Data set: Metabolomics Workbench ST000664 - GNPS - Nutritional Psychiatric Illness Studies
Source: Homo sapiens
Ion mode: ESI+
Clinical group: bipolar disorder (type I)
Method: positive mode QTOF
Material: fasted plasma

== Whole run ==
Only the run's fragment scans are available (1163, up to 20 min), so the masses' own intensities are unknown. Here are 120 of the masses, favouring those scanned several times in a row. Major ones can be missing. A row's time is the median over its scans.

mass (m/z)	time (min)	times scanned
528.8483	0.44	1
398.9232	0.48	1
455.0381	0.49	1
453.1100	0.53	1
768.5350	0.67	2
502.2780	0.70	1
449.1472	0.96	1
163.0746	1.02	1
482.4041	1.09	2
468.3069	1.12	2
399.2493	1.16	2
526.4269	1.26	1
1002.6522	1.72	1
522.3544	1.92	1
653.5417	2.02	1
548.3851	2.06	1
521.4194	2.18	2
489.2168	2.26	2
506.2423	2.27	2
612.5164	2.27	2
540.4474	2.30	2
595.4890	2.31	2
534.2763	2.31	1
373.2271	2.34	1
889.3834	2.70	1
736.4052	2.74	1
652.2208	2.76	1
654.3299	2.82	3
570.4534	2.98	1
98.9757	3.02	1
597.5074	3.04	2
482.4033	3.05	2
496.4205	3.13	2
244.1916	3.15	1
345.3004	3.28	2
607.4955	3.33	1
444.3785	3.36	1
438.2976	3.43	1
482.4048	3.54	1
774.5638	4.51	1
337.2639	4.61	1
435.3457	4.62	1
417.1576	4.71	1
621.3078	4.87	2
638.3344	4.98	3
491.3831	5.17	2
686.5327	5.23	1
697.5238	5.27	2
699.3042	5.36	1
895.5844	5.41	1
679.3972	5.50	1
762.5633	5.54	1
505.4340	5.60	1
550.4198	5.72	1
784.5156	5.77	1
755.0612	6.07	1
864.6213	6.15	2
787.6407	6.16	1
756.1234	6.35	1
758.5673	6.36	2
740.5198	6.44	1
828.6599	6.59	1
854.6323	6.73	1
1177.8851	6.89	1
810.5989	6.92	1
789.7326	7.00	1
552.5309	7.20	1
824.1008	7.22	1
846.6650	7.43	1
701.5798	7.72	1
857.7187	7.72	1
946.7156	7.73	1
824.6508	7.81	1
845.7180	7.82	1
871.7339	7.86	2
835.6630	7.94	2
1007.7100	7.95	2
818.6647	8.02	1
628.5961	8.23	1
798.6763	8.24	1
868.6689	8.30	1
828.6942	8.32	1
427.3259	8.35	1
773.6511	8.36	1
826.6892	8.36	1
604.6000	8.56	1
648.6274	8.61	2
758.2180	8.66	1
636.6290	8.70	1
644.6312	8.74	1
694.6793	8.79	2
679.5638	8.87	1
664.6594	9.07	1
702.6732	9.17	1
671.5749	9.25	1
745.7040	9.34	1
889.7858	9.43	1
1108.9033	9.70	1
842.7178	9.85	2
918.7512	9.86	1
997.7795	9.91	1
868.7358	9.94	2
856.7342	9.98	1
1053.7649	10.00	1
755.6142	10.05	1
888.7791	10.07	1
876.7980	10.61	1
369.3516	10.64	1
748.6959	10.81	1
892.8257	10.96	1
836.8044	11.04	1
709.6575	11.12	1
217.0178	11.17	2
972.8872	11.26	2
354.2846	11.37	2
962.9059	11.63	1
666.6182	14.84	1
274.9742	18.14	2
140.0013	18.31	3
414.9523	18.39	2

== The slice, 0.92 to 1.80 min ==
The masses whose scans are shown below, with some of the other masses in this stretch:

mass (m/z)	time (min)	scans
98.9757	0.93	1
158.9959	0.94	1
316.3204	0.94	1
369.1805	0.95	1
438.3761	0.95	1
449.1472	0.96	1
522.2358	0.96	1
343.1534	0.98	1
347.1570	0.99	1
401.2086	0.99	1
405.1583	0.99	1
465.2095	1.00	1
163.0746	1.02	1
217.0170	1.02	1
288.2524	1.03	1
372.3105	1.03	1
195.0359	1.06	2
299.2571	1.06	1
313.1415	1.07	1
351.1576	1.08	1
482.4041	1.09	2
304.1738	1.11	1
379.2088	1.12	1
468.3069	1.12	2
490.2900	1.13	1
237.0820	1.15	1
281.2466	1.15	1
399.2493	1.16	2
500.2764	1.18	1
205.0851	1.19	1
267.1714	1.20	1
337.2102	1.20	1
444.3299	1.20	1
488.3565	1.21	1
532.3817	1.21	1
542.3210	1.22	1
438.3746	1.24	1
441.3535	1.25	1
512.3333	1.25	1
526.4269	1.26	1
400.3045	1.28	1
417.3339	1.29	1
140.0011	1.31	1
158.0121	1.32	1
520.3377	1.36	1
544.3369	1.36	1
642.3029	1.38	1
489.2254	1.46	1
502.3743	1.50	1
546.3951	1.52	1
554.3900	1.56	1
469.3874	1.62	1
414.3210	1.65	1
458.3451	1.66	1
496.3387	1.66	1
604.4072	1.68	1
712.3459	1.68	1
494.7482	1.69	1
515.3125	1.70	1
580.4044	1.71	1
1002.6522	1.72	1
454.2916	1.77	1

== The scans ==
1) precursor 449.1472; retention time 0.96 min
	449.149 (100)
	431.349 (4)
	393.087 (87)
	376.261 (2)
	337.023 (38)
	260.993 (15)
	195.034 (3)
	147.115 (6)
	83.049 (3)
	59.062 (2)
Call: Neutral losses: C4H8 to 393.087. Ranked ion formulas (unconfirmed): C20H25N4O6S+ 0.18; C24H27NaO5P+ 0.10.

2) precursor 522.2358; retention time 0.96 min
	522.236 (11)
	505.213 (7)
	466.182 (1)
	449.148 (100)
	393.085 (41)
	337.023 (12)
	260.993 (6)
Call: Ranked ion formulas (unconfirmed): C23H40NO10S+ 0.33.

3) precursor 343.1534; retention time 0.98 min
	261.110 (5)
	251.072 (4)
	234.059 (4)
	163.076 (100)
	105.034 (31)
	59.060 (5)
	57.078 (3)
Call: Tentatively Di(propylene glycol) dibenzoate, CC(COCC(C)OC(=O)c1ccccc1)OC(=O)c1ccccc1 (C20H22O5, [M+H]+). Confidence 0.68.
Fragment ions:
163.076 C10H11O2+ (loss of C10H12O3)
105.034 C7H5O+
Possible structures for C20H22O5 [M+H]+ (probability):
Di(propylene glycol) dibenzoate, CC(COCC(C)OC(=O)c1ccccc1)OC(=O)c1ccccc1 0.68
2-(2-benzoyloxypropoxy)propyl benzoate, CC(COC(=O)c1ccccc1)OCC(C)OC(=O)c1ccccc1 0.09
3-(3-benzoyloxypropoxy)propyl benzoate, O=C(OCCCOCCCOC(=O)c1ccccc1)c1ccccc1 0.08
2-(1-benzoyloxypropan-2-yloxy)propyl benzoate, CC(COC(=O)c1ccccc1)OC(C)COC(=O)c1ccccc1 0.08
other 0.07

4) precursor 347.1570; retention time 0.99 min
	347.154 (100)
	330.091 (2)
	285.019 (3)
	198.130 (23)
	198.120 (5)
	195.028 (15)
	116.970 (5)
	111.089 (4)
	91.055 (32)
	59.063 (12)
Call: By mass alone: 91.055 C7H7+. Often a marker: 91.055 (benzyl or tropylium); isomers are possible. Ranked ion formulas (unconfirmed): C22H23N2S+ 0.15.

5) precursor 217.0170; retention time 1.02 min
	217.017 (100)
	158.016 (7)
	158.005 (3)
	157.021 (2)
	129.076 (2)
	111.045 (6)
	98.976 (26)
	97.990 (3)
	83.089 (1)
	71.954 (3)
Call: By mass alone: 111.045 C6H7O2+. Ranked ion formulas (unconfirmed): C9H11ClO2P+ 0.18.

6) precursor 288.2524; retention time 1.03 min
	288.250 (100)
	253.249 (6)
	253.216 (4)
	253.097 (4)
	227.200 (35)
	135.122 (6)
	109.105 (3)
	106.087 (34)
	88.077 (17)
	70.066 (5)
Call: Neutral losses: H2O + NH3 to 253.216. Ranked ion formulas (unconfirmed): C16H34NO3+ 0.65. Top candidate: [M+H]+ of C16H33NO3. Under C16H34NO3+: assigned product ions: 253.216 C16H29O2+, 227.200 C14H27O2+, 106.087 C4H12NO2+, 88.077 C4H10NO+, 70.066 C4H8N+.

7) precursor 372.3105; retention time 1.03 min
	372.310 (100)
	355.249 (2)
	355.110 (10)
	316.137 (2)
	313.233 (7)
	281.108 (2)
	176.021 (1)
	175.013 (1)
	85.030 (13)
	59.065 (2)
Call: Ion formula C21H42NO4+; adduct and structure open.

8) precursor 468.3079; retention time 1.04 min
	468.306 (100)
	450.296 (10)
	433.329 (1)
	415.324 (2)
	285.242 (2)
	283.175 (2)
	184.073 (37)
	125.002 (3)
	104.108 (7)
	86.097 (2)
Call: Lipid: LPC 14:0 (C22H46NO7P, [M+H]+).
Fragment ions:
468.306 C22H47NO7P+ (precursor)
450.296 C22H45NO6P+ (loss of H2O)
285.242 C17H33O3+ (loss of C5H14NO4P)
184.073 C5H15NO4P+
104.108 C5H14NO+
86.097 C5H12N+

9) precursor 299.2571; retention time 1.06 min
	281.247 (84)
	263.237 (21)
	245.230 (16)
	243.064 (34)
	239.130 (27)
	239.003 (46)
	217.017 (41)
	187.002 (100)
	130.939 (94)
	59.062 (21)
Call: Ion formula probably C18H35O3+. Much of the strong signal is not assigned to this ion.

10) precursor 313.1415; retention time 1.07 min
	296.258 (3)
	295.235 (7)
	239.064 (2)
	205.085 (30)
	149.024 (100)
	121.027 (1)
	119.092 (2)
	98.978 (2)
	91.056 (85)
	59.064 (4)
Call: Likely Benzyl butyl phthalate, CCCCOC(=O)c1ccccc1C(=O)OCc1ccccc1 or a close isomer (C19H20O4, [M+H]+). A better scan would help confirm this. Confidence 0.80.
Fragment ions:
205.085 C12H13O3+ (loss of C7H8O)
149.024 C8H5O3+ (loss of C11H16O)

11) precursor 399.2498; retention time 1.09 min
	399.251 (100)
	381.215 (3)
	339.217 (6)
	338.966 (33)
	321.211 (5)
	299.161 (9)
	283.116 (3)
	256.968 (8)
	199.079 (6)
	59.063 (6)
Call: Ion formula probably C23H36NaO4+. A better scan would help confirm this.

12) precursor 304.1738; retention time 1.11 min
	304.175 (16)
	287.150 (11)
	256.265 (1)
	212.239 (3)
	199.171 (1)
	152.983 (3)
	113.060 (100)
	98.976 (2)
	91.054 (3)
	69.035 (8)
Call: Ion formula C14H26NO6+; adduct and structure open. Confidence 1.00.
Fragment ions:
304.175 C14H26NO6+ (precursor)
287.150 C14H23O6+ (loss of NH3)
113.060 C6H9O2+ (loss of C8H17NO4)

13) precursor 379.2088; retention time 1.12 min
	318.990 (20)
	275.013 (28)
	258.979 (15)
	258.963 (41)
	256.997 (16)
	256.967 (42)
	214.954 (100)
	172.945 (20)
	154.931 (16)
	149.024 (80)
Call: No annotation.

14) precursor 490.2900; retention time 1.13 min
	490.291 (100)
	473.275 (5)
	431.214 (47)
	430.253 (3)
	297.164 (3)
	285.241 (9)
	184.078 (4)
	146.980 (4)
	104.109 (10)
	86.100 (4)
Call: Elutes with scan 8, and together they fit one molecule, C22H46NO7P, as [M+H]+ there and [M+Na]+ here. So this ion is probably C22H46NNaO7P+.

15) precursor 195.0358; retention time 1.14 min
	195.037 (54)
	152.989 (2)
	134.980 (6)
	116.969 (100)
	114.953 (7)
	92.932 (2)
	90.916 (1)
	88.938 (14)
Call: Reads as inorganic or metal-containing ion. Confidence 0.80.

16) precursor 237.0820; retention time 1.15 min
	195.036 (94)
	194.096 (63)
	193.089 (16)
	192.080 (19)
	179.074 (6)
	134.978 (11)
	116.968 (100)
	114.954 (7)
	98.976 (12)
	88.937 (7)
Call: Reads as inorganic or metal-containing ion. A better scan would help confirm this. Confidence 0.91.

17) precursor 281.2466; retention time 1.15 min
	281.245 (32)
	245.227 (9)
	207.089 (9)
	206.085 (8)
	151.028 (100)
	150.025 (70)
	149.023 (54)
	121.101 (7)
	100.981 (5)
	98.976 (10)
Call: Ion formula probably C18H33O2+. A better scan would help confirm this. Much of the strong signal is not assigned to this ion.

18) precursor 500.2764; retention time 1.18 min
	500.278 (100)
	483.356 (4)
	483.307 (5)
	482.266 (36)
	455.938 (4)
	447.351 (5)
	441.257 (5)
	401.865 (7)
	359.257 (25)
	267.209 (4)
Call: LPE 20:5, C25H42NO7P, [M+H]+; lysophosphatidylethanolamine by its class-specific fragments.
Fragment ions:
500.278 C25H43NO7P+ (precursor)
482.266 C25H41NO6P+ (loss of H2O)
359.257 C23H35O3+ (loss of C2H8NO4P)
267.209 C13H32O3P+

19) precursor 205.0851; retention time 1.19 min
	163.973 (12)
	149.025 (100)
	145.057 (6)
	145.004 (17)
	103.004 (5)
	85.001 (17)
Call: Ion formula probably C12H13O3+. Confidence 0.66.
Fragment ions:
149.025 C8H5O3+ (loss of C4H8)
Possible structures for C12H14O4 [M+H-H2O]+ (probability):
Monobutyl phthalate, CCCCOC(=O)c1ccccc1C(=O)O 0.24
other 0.76

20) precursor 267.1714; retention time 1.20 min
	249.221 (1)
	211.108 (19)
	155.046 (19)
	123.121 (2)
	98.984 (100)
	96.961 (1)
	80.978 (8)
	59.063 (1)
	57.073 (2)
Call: C12H27O4P, seen as [M+H]+; assigned to Tributyl phosphate, CCCCOP(=O)(OCCCC)OCCCC. Confidence 0.92.
Fragment ions:
155.046 C4H12O4P+ (loss of C8H16)
98.984 H4O4P+ (loss of C12H24)
Possible structures for C12H27O4P [M+H]+ (probability):
Tributyl phosphate, CCCCOP(=O)(OCCCC)OCCCC 0.92
other 0.08

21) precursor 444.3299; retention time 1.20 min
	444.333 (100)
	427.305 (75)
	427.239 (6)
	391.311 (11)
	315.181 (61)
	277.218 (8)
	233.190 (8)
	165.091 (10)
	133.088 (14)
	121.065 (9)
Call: [M+NH4]+ of C24H42O6, probably CC(C)(C)CC(C)(C)c1ccc(OCCOCCOCCOCCOCCO)cc1. Confidence 0.76.
Fragment ions:
444.333 C24H46NO6+ (precursor)
427.305 C24H43O6+ (loss of NH3)
391.311 C24H41NO3+•
315.181 C16H27O6+ from *c1ccc(OCCOCCOCCOCCOCCO)cc1
233.190 C16H25O+ from *CCOc1ccc(C(C)(C)CC(C)(C)C)cc1
165.091 C10H13O2+
121.065 C8H9O+
Possible structures for C24H42O6 [M+NH4]+ (probability):
CC(C)(C)CC(C)(C)c1ccc(OCCOCCOCCOCCOCCO)cc1 0.76
other 0.24

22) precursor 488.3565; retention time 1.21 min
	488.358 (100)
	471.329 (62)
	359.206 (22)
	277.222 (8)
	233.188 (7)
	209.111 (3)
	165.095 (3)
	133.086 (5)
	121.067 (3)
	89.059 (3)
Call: Ion formula probably C26H50NO7+. The call may need more than this one scan.

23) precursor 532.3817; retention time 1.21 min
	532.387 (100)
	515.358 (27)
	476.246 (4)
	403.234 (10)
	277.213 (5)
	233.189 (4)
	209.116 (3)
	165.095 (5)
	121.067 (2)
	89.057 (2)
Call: [M+NH4]+ of C28H50O8, probably CC(C)(C)CC(C)(C)c1ccc(OCCOCCOCCOCCOCCOCCOCCO)cc1. Confidence 0.71. Likely class: Benzene and substituted derivatives.
Fragment ions:
532.387 C28H54NO8+ (precursor)
515.358 C28H51O8+ (loss of NH3)
403.234 C20H35O8+ from *c1ccc(OCCOCCOCCOCCOCCOCCOCCO)cc1
233.189 C16H25O+ from *CCOc1ccc(C(C)(C)CC(C)(C)C)cc1
209.116 C12H17O3+
Possible structures for C28H50O8 [M+NH4]+ (probability):
CC(C)(C)CC(C)(C)c1ccc(OCCOCCOCCOCCOCCOCCOCCO)cc1 0.71
CCCCCC(C)(C)c1ccc(OCCOCCOCCOCCOCCOCCOCCO)cc1 0.03
other 0.26

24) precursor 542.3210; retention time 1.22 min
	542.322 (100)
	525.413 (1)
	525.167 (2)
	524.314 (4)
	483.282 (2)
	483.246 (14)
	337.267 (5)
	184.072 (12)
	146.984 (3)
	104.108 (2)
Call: Ion formula C28H49NO7P+; adduct and structure open. A better scan would help confirm this.

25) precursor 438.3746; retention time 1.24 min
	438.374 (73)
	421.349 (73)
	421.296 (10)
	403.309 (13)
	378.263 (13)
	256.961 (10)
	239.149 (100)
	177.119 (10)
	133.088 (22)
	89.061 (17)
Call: Neutral losses: NH3 to 421.349.

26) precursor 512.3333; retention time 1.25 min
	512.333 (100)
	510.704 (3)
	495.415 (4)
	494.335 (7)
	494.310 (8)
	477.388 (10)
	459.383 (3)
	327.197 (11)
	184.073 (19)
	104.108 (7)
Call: Ion formula probably C24H51NO8P+.

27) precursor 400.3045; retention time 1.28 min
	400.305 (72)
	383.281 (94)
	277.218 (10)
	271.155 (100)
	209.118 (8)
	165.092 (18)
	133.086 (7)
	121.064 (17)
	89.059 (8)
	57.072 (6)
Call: Tentatively Triton X-45(n=4), CC(C)(C)CC(C)(C)c1ccc(OCCOCCOCCOCCO)cc1 (C22H38O5, [M+NH4]+). Confidence 0.69. Likely class: Benzene and substituted derivatives.
Fragment ions:
400.305 C22H42NO5+ (precursor)
383.281 C22H39O5+ (loss of NH3)
271.155 C14H23O5+ (loss of C8H19N)
209.118 C12H17O3+
165.092 C10H13O2+
121.064 C8H9O+
Possible structures for C22H38O5 [M+NH4]+ (probability):
Triton X-45(n=4), CC(C)(C)CC(C)(C)c1ccc(OCCOCCOCCOCCO)cc1 0.69
CCCCCC(C)(C)c1ccc(OCCOCCOCCOCCO)cc1 0.03
other 0.28

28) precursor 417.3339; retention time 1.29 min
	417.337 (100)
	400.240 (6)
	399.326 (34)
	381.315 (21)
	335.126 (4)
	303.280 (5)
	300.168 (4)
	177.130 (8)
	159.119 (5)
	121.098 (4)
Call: Ion C27H45O3+, likely [M+H]+ of C27H44O3; structure open. Confidence 0.90. Likely class: Steroids and steroid derivatives.
Fragment ions:
417.337 C27H45O3+ (precursor)
399.326 C27H43O2+ (loss of H2O)
381.315 C27H41O+ (loss of 2 H2O)
Possible structures for C27H44O3 [M+H]+ (probability):
Secalciferol, C=C1CCC(O)CC1=CC=C1CCCC2(C)C1CCC2C(C)CCC(O)C(C)(C)O 0.27
7-keto-25-hydroxycholesterol, CC(CCCC(C)(C)O)C1CCC2C3C(=O)C=C4CC(O)CCC4(C)C3CCC12C 0.14
1alpha,25-Dihydroxy-previtamin D3, CC1=C(C=CC2=CCCC3(C)C2CCC3C(C)CCCC(C)(C)O)CC(O)CC1O 0.11
other 0.48

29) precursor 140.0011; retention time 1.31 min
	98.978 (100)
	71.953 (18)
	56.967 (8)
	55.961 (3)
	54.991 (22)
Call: Reads as inorganic or metal-containing ion. Confidence 0.80.

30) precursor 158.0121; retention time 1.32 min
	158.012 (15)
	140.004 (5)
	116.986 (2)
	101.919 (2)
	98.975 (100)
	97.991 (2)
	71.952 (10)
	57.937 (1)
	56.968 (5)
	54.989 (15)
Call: Reads as inorganic or metal-containing ion. Confidence 0.80.

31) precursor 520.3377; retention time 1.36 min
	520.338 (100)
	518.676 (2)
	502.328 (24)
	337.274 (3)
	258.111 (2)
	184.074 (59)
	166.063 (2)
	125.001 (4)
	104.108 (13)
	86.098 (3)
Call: lysophosphatidylcholine; LPC 18:2; C26H50NO7P; [M+H]+.
Fragment ions:
520.338 C26H51NO7P+ (precursor)
502.328 C26H49NO6P+ (loss of H2O)
337.274 C21H37O3+ (loss of C5H14NO4P)
184.074 C5H15NO4P+
125.001 C2H6O4P+
104.108 C5H14NO+

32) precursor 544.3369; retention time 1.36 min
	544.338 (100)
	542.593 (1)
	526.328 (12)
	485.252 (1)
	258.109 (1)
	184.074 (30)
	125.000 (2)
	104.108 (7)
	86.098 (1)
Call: LPC 20:4, C28H50NO7P, [M+H]+; lysophosphatidylcholine by its class-specific fragments.
Fragment ions:
544.338 C28H51NO7P+ (precursor)
526.328 C28H49NO6P+ (loss of H2O)
184.074 C5H15NO4P+
125.000 C2H6O4P+
104.108 C5H14NO+
86.098 C5H12N+

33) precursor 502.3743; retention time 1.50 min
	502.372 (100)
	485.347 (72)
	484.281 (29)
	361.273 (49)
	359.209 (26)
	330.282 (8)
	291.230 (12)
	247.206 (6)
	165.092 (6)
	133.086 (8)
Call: [M+NH4]+ of C27H48O7; a weak lead is CCCCCCCCCc1ccc(OCCOCCOCCOCCOCCOCCO)cc1 or something close to it. Confidence 0.52.
Fragment ions:
502.372 C27H52NO7+ (precursor)
485.347 C27H49O7+ (loss of NH3)
359.209 C18H31O7+ (loss of C9H21N)
247.206 C17H27O+
165.092 C10H13O2+
Possible structures for C27H48O7 [M+NH4]+ (probability):
CCCCCCCCCc1ccc(OCCOCCOCCOCCOCCOCCO)cc1 0.37
CCCCCCC(C)(C)c1ccc(OCCOCCOCCOCCOCCOCCO)cc1 0.05
CCC(C)CCC(CC)c1ccc(OCCOCCOCCOCCOCCOCCO)cc1 0.04
CCCCCC(C)(CC)c1ccc(OCCOCCOCCOCCOCCOCCO)cc1 0.03
other 0.51

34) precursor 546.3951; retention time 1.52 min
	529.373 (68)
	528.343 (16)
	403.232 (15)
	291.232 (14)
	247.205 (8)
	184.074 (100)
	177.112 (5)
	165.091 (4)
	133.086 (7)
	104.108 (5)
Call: Neutral losses: NH3 to 529.373. By mass alone: 104.108 C5H14NO+.

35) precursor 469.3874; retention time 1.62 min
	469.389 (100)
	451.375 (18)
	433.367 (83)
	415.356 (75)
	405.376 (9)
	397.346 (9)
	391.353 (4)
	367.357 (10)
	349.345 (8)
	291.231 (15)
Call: Ion C28H53O5+, likely [M+H]+ of C28H52O5; structure open. Confidence 0.86.
Fragment ions:
469.389 C28H53O5+ (precursor)
433.367 C28H49O3+ (loss of 2 H2O)
415.356 C28H47O2+ (loss of 3 H2O)
405.376 C27H49O2+ (loss of CH2O2 + H2O)
397.346 C28H45O+
367.357 C24H47O2+ (loss of C4H6O3)
349.345 C24H45O+ (loss of C4H8O4)

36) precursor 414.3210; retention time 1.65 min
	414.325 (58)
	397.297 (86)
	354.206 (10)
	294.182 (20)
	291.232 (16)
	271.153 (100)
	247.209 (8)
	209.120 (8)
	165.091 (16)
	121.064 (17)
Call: Ion C23H44NO5+, likely [M+NH4]+ of C23H40O5; structure open. A better scan would help confirm this. Confidence 0.85.
Fragment ions:
414.325 C23H44NO5+ (precursor)
397.297 C23H41O5+ (loss of NH3)
271.153 C14H23O5+ (loss of C9H21N)
165.091 C10H13O2+
121.064 C8H9O+

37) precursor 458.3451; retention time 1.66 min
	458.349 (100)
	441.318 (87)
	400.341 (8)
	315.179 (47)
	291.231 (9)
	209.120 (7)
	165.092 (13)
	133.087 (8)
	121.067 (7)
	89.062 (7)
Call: Ion formula probably C25H48NO6+. Another ion of the same compound would help confirm this.

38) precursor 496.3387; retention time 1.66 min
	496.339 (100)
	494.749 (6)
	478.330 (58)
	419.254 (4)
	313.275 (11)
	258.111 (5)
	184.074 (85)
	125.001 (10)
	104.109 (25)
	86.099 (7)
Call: Level 3: LPC 16:0 | C24H50NO7P | [M+H]+. The spectrum gives chain length, not branching or attachment site.
Fragment ions:
496.339 C24H51NO7P+ (precursor)
478.330 C24H49NO6P+ (loss of H2O)
419.254 C21H40O6P+
313.275 C19H37O3+ (loss of C5H14NO4P)
258.111 C8H21NO6P+
184.074 C5H15NO4P+
125.001 C2H6O4P+

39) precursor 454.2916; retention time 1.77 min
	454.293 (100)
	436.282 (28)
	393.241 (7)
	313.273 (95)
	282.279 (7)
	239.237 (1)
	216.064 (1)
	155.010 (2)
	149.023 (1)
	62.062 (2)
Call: lysophosphatidylethanolamine; LPE 16:0; C21H44NO7P; [M+H]+.
Fragment ions:
454.293 C21H45NO7P+ (precursor)
436.282 C21H43NO6P+ (loss of H2O)
393.241 C19H38O6P+ (loss of C2H7NO)
313.273 C19H37O3+ (loss of C2H8NO4P)
282.279 C18H36NO+ (loss of C3H9O6P)

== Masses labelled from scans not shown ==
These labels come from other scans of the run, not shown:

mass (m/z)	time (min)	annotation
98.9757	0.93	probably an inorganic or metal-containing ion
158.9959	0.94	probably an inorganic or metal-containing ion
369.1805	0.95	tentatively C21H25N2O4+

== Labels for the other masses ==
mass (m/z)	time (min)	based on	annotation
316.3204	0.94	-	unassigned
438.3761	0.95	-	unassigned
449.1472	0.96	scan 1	unassigned
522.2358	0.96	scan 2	unassigned
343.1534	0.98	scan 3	tentatively Di(propylene glycol) dibenzoate, C20H22O5 [M+H]+, usually a lab contaminant
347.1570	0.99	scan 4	unassigned
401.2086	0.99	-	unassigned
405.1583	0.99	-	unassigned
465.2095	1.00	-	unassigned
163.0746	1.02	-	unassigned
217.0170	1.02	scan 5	unassigned
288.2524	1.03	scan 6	unassigned
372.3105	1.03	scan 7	probably C21H42NO4+
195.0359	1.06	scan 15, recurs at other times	probably an inorganic or metal-containing ion (perhaps background, or a peak's tail)
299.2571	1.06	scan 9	tentatively C18H35O3+ (the spectrum may be mixed)
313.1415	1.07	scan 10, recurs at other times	likely Benzyl butyl phthalate or an isomer, C19H20O4 [M+H]+, usually a lab contaminant (perhaps background, or a peak's tail)
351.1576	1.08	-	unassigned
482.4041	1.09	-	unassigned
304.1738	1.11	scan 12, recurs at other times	C14H26NO6+ (perhaps background, or a peak's tail)
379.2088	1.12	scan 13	unassigned
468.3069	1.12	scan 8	LPC 14:0, C22H46NO7P [M+H]+
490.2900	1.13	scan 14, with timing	probably [M+Na]+ of the molecule that gives 468.3069 (LPC 14:0)
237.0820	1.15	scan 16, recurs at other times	probably an inorganic or metal-containing ion (perhaps background, or a peak's tail)
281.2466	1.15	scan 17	tentatively C18H33O2+ (the spectrum may be mixed)
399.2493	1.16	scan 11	tentatively C23H36NaO4+
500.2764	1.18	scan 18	LPE 20:5, C25H42NO7P [M+H]+
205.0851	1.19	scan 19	tentatively C12H13O3+
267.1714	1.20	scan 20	Tributyl phosphate, C12H27O4P [M+H]+, usually a lab contaminant
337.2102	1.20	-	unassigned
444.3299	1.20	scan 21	likely CC(C)(C)CC(C)(C)c1ccc(OCCOCCOCCOCCOCCO)cc1, C24H42O6 [M+NH4]+, usually a lab contaminant
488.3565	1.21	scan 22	tentatively C26H50NO7+
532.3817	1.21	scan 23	likely CC(C)(C)CC(C)(C)c1ccc(OCCOCCOCCOCCOCCOCCOCCO)cc1, C28H50O8 [M+NH4]+, usually a lab contaminant
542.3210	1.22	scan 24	probably C28H49NO7P+
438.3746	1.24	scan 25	unassigned
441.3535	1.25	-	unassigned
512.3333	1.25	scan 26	tentatively C24H51NO8P+
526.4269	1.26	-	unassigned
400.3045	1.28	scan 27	tentatively Triton X-45(n=4), C22H38O5 [M+NH4]+, usually a lab contaminant
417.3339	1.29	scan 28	probably C27H44O3 [M+H]+
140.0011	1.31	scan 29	probably an inorganic or metal-containing ion
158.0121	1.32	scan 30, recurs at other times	probably an inorganic or metal-containing ion (perhaps background, or a peak's tail)
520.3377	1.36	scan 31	LPC 18:2, C26H50NO7P [M+H]+
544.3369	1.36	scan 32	LPC 20:4, C28H50NO7P [M+H]+
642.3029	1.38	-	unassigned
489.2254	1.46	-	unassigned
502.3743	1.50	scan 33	tentatively CCCCCCCCCc1ccc(OCCOCCOCCOCCOCCOCCO)cc1 or an isomer, C27H48O7 [M+NH4]+, usually a lab contaminant
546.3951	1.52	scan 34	unassigned
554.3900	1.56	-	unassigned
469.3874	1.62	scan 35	probably C28H52O5 [M+H]+
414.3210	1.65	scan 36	probably C23H40O5 [M+NH4]+
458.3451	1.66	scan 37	tentatively C25H48NO6+
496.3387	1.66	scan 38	LPC 16:0, C24H50NO7P [M+H]+
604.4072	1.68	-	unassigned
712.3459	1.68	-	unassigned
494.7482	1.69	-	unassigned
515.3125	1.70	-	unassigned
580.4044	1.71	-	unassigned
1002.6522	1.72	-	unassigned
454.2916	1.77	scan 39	LPE 16:0, C21H44NO7P [M+H]+

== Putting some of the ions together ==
- At 1.12 min, 2 masses probably come from one molecule, LPC 14:0 (C22H46NO7P): 468.3069 [M+H]+ and 490.2900 [M+Na]+.